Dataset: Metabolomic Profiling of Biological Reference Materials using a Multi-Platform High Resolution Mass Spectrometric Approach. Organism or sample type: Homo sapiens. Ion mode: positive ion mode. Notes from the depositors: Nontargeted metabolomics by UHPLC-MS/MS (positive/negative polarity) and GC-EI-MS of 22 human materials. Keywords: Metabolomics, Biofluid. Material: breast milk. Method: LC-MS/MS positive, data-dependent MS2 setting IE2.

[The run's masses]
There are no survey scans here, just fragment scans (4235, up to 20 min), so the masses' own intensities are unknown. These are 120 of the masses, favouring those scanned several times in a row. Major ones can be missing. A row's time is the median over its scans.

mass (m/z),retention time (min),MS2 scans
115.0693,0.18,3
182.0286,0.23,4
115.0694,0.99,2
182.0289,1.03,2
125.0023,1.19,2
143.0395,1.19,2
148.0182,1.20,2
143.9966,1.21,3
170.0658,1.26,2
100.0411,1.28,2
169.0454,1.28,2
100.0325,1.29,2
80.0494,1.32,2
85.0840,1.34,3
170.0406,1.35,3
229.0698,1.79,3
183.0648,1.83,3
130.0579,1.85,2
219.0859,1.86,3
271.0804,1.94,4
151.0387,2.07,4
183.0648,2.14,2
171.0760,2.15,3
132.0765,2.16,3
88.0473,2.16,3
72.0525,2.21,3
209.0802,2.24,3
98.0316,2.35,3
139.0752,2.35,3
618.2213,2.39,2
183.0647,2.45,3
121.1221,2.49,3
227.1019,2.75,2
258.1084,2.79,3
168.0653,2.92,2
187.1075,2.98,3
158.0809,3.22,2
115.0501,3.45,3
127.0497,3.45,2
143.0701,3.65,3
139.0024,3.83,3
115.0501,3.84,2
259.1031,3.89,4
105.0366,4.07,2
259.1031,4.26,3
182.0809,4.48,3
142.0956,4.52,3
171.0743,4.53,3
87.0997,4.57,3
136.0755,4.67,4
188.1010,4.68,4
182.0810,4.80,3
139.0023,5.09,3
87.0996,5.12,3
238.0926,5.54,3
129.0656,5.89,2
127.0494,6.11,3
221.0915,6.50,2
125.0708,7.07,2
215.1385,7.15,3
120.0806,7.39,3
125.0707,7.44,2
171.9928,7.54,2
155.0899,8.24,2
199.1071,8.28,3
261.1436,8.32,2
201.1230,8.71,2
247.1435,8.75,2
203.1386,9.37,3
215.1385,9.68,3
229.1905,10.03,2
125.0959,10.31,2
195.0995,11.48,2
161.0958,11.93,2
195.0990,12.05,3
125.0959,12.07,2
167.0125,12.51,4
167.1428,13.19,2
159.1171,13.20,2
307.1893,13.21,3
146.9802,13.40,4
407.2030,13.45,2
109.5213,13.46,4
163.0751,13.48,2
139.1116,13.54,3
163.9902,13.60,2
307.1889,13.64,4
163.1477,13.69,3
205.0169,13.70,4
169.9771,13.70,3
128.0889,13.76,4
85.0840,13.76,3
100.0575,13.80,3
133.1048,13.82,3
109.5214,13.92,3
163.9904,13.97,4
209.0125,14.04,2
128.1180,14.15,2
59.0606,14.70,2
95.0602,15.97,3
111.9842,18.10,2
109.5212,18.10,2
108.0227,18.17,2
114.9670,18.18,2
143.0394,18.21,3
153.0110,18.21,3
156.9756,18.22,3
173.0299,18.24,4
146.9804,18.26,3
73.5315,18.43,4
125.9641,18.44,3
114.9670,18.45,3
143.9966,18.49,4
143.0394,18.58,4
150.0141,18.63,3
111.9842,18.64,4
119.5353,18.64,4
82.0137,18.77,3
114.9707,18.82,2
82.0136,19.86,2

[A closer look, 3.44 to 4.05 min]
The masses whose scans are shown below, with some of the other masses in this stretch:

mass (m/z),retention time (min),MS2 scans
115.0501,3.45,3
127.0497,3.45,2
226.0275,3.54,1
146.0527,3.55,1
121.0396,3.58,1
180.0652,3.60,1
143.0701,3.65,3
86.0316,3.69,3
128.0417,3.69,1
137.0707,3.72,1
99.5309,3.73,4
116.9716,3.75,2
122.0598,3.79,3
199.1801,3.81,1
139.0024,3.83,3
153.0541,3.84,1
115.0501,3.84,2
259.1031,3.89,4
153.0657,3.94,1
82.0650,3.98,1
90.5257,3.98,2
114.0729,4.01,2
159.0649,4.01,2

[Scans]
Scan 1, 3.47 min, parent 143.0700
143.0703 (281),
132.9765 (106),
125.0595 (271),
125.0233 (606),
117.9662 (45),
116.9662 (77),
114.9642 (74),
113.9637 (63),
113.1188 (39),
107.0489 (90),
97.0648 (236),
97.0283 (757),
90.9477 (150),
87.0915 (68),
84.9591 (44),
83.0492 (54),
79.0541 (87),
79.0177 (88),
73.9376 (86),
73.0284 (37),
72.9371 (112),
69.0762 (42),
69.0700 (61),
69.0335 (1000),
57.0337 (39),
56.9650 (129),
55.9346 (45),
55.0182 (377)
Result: Composition C7H11O3+; not identified further.
Peak assignments: 143.0703 = precursor; 125.0595 = C7H9O2+ (H2O lost); 107.0489 = C7H7O+ (2 H2O lost); 97.0648 = C6H9O+ (CH2O2 lost); 97.0283 = C5H5O2+ (C2H6O lost); 83.0492 = C5H7O+ (C2H4O2 lost); 79.0541 = C6H7+ (CH2O2 + H2O lost); 79.0177 = C5H3O+; 69.0700 = C5H9+ (C2H2O3 lost); 69.0335 = C4H5O+ (C3H6O2 lost); 55.0182 = C3H3O+ (C4H8O2 lost)

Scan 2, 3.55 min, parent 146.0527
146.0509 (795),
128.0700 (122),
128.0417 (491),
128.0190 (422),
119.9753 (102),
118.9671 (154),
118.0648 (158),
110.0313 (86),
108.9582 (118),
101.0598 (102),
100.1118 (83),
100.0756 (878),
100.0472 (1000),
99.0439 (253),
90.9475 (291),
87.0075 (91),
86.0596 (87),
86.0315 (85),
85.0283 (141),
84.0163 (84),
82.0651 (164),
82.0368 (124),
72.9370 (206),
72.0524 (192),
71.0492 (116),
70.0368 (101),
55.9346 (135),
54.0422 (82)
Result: Composition C6H9O4+; not identified further. What was isolated is the M+1 isotope of that ion.

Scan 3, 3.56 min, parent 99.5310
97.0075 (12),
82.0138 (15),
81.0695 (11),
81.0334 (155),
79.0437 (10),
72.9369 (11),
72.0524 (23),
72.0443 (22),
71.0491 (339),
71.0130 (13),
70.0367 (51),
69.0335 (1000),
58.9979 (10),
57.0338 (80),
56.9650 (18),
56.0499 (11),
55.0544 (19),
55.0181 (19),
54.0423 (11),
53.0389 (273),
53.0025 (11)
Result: No formula scored well. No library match.

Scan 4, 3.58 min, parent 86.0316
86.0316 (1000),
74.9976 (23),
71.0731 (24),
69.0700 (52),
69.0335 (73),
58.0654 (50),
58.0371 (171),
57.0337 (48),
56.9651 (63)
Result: Composition C4H5O2+; not identified further. What was isolated is the M+1 isotope of that ion.

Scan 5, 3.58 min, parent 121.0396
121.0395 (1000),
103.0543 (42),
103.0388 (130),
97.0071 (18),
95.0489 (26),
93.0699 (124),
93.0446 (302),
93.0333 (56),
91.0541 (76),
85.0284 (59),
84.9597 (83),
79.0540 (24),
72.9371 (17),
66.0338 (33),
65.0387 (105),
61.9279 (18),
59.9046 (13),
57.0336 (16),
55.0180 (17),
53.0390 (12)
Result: Composition C6H5N2O+; not identified further.

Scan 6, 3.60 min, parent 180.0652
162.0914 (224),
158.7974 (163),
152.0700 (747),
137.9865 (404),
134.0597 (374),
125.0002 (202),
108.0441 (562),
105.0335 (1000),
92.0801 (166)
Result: C9H10NO3+; most likely C9H9NO3 as [M+H]+. No structure assigned.
Peak assignments: 152.0700 = C8H10NO2+ (CO lost); 134.0597 = C8H8NO+ (CH2O2 lost); 108.0441 = C6H6NO+ (C3H4O2 lost); 105.0335 = C7H5O+ (C2H5NO2 lost)
Possible structures for C9H9NO3 [M+H]+ (probability): 6-hydroxy-3-methyl-3,4-dihydro-1,4-benzoxazin-2-one, CC1Nc2cc(O)ccc2OC1=O: 27%; Hippuric acid, O=C(O)CNC(=O)c1ccccc1: 10%; CC1C(=O)OCc2ccc(C=O)n21: 7%; none of these: 56%

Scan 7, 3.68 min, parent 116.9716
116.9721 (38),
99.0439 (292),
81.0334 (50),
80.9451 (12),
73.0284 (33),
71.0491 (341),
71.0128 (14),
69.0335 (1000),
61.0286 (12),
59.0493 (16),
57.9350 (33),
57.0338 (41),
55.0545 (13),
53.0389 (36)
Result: No formula scored well. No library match.

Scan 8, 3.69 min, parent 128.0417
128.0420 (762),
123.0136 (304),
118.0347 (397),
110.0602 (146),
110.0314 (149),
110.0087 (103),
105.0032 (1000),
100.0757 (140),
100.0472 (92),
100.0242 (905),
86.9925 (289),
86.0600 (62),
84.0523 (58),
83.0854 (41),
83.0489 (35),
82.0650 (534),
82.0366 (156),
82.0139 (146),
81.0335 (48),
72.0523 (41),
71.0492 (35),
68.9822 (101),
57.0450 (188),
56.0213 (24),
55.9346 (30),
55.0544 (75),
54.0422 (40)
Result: Mass differences fit H2O to 110.0314, CH2O2 to 82.0366. Small ions: 82.0650 C5H8N+, 57.0450 C2H5N2+, 55.0544 C4H7+. No formula scored well. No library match.

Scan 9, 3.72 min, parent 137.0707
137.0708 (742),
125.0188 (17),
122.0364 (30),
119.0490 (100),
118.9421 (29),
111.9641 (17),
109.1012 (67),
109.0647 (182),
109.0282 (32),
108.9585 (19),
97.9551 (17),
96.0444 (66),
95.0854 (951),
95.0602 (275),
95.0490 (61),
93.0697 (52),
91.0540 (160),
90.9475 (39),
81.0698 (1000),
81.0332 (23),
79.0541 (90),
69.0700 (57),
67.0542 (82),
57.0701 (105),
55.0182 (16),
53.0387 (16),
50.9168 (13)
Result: Composition C7H9N2O+; not identified further.

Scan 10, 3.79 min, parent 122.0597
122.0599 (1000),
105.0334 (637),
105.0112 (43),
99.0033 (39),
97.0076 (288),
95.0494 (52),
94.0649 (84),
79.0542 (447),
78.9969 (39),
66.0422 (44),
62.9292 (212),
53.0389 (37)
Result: Tentatively Benzamide, NC(=O)c1ccccc1 or a related isomer (C7H7NO, [M+H]+).
Peak assignments: 122.0599 = precursor; 105.0334 = C7H5O+ (NH3 lost); 95.0494 = C6H7O+ (HCN lost); 94.0649 = C6H8N+ (CO lost); 79.0542 = C6H7+ (HNCO lost); 53.0389 = C4H5+ (C3H3NO lost)
Possible structures for C7H7NO [M+H]+ (probability): Benzamide, NC(=O)c1ccccc1: 34%; 4-azatricyclo[3.3.0.02,8]oct-6-en-3-one, O=C1NC2C=CC3C1C23: 17%; 2-azabicyclo[2.2.2]octa-5,7-dien-3-one, O=C1NC2C=CC1C=C2: 7%; 5-isocyanatocyclohexa-1,3-diene, O=C=NC1C=CC=CC1: 3%; none of these: 39%

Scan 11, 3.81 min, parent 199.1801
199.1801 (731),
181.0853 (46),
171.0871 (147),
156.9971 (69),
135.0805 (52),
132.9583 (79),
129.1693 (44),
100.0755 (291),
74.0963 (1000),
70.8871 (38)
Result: C11H23N2O+; most likely C11H22N2O as [M+H]+. No structure assigned. Class: Organic carbonic acids and derivatives. A better scan would help confirm this.
Peak assignments: 199.1801 = precursor; 100.0755 = C5H10NO+ (C6H13N lost); 74.0963 = C4H12N+
Possible structures for C11H22N2O [M+H]+ (probability): 3-cyclohexyl-1,1-diethylurea, CCN(CC)C(=O)NC1CCCCC1: 18%; none of these: 82%

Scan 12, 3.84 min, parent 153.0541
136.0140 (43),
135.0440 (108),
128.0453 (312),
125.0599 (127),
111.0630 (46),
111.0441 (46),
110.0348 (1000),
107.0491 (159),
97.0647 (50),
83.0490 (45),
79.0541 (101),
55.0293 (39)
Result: Composition C8H9O3+; not identified further.

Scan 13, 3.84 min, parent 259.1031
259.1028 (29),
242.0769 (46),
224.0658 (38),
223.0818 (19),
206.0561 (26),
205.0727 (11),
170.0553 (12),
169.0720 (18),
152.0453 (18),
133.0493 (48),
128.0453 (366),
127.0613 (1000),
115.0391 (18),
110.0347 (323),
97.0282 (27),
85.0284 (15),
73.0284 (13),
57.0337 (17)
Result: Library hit: Acadesine; C9H14N4O5; [M+H]+; N=C(O)c1ncn(C2OC(CO)C(O)C2O)c1N.
Peak assignments: 259.1028 = precursor; 242.0769 = C9H12N3O5+ (NH3 lost); 224.0658 = C9H10N3O4+ (H2O + NH3 lost); 223.0818 = C9H11N4O3+ (2 H2O lost); 206.0561 = C9H8N3O3+ (2 H2O + NH3 lost); 205.0727 = C9H9N4O2+ (3 H2O lost); 170.0553 = C6H8N3O3+ (C3H7NO2 lost); 169.0720 = C6H9N4O2+ (C3H6O3 lost); 152.0453 = C6H6N3O2+; 133.0493 = C5H9O4+ (*C1OC(CO)C(O)C1O); 128.0453 = C4H6N3O2+; 127.0613 = C4H7N4O+ (*n1cnc(C(=N)O)c1N); 115.0391 = C5H7O3+; 110.0347 = C4H4N3O+; 97.0282 = C5H5O2+; 85.0284 = C4H5O2+; 73.0284 = C3H5O2+; 57.0337 = C3H5O+

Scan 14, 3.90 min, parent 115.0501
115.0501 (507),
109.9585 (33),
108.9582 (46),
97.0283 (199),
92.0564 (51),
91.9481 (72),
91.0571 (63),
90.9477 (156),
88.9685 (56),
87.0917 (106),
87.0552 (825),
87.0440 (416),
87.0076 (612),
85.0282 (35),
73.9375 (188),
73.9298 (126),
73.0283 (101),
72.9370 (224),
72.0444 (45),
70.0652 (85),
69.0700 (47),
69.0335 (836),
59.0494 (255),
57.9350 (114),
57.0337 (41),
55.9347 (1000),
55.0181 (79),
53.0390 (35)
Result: C4H7N2O2+; most likely C4H6N2O2 as [M+H]+. No structure assigned.

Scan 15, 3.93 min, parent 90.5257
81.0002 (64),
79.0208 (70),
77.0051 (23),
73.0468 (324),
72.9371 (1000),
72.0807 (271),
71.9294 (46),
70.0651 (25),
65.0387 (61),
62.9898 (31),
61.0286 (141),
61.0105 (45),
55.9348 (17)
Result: No formula scored well. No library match.

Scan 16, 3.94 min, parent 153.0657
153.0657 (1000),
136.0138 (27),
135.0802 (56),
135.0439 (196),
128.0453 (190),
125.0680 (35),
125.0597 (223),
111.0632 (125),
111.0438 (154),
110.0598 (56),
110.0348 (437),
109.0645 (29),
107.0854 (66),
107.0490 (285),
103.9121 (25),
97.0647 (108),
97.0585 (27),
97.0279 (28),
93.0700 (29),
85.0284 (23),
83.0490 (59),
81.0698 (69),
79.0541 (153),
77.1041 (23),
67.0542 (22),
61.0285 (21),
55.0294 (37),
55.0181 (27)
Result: C7H9N2O2+; most likely C7H8N2O2 as [M+H]+. No structure assigned.

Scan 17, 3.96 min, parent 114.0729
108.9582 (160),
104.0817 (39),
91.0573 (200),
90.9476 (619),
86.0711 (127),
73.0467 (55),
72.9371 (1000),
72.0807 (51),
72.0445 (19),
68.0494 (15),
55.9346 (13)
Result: No formula scored well. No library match.

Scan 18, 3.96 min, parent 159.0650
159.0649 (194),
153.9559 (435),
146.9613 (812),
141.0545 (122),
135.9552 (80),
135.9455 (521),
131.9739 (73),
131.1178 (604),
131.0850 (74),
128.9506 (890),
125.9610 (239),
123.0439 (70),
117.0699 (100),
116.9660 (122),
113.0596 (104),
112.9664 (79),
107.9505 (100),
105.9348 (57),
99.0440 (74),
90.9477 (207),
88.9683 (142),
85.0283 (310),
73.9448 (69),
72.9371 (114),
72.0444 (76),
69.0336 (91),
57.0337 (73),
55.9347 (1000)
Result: Best ion formula, uncertain: C7H11O4+. A better scan would help confirm this. Some main peaks are unassigned, so the spectrum may be mixed.

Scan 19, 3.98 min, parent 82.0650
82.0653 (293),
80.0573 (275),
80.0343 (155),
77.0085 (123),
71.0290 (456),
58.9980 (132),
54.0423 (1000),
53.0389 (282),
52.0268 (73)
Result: Best ion formula, uncertain: C5H8N+.

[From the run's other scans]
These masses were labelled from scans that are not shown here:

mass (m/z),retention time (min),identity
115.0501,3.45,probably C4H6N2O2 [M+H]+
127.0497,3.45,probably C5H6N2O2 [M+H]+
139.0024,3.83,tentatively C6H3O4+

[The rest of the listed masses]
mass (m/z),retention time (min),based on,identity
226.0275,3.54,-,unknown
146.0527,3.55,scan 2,perhaps an isotope peak of C6H9O4+
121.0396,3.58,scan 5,probably C6H5N2O+
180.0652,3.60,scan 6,probably C9H9NO3 [M+H]+
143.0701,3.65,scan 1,C7H11O3+
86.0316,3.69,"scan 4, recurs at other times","perhaps an isotope peak of C4H5O2+ (perhaps background, or a peak's tail)"
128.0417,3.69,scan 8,unknown
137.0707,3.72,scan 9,probably C7H9N2O+
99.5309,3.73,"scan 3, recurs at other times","unknown (perhaps background, or a peak's tail)"
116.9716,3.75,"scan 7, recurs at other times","unknown (perhaps background, or a peak's tail)"
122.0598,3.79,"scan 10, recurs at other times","tentatively Benzamide or an isomer, C7H7NO [M+H]+ (perhaps background, or a peak's tail)"
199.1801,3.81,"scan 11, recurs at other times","probably C11H22N2O [M+H]+ (perhaps background, or a peak's tail)"
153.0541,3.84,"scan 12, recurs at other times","probably C8H9O3+ (perhaps background, or a peak's tail)"
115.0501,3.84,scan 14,probably C4H6N2O2 [M+H]+
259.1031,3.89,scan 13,"putatively Acadesine, C9H14N4O5 [M+H]+"
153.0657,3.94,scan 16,probably C7H8N2O2 [M+H]+
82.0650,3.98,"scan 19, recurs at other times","tentatively C5H8N+ (perhaps background, or a peak's tail)"
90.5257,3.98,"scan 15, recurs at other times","unknown (perhaps background, or a peak's tail)"
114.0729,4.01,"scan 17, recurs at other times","unknown (perhaps background, or a peak's tail)"
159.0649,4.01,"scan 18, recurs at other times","tentatively C7H11O4+ (the spectrum may be mixed) (perhaps background, or a peak's tail)"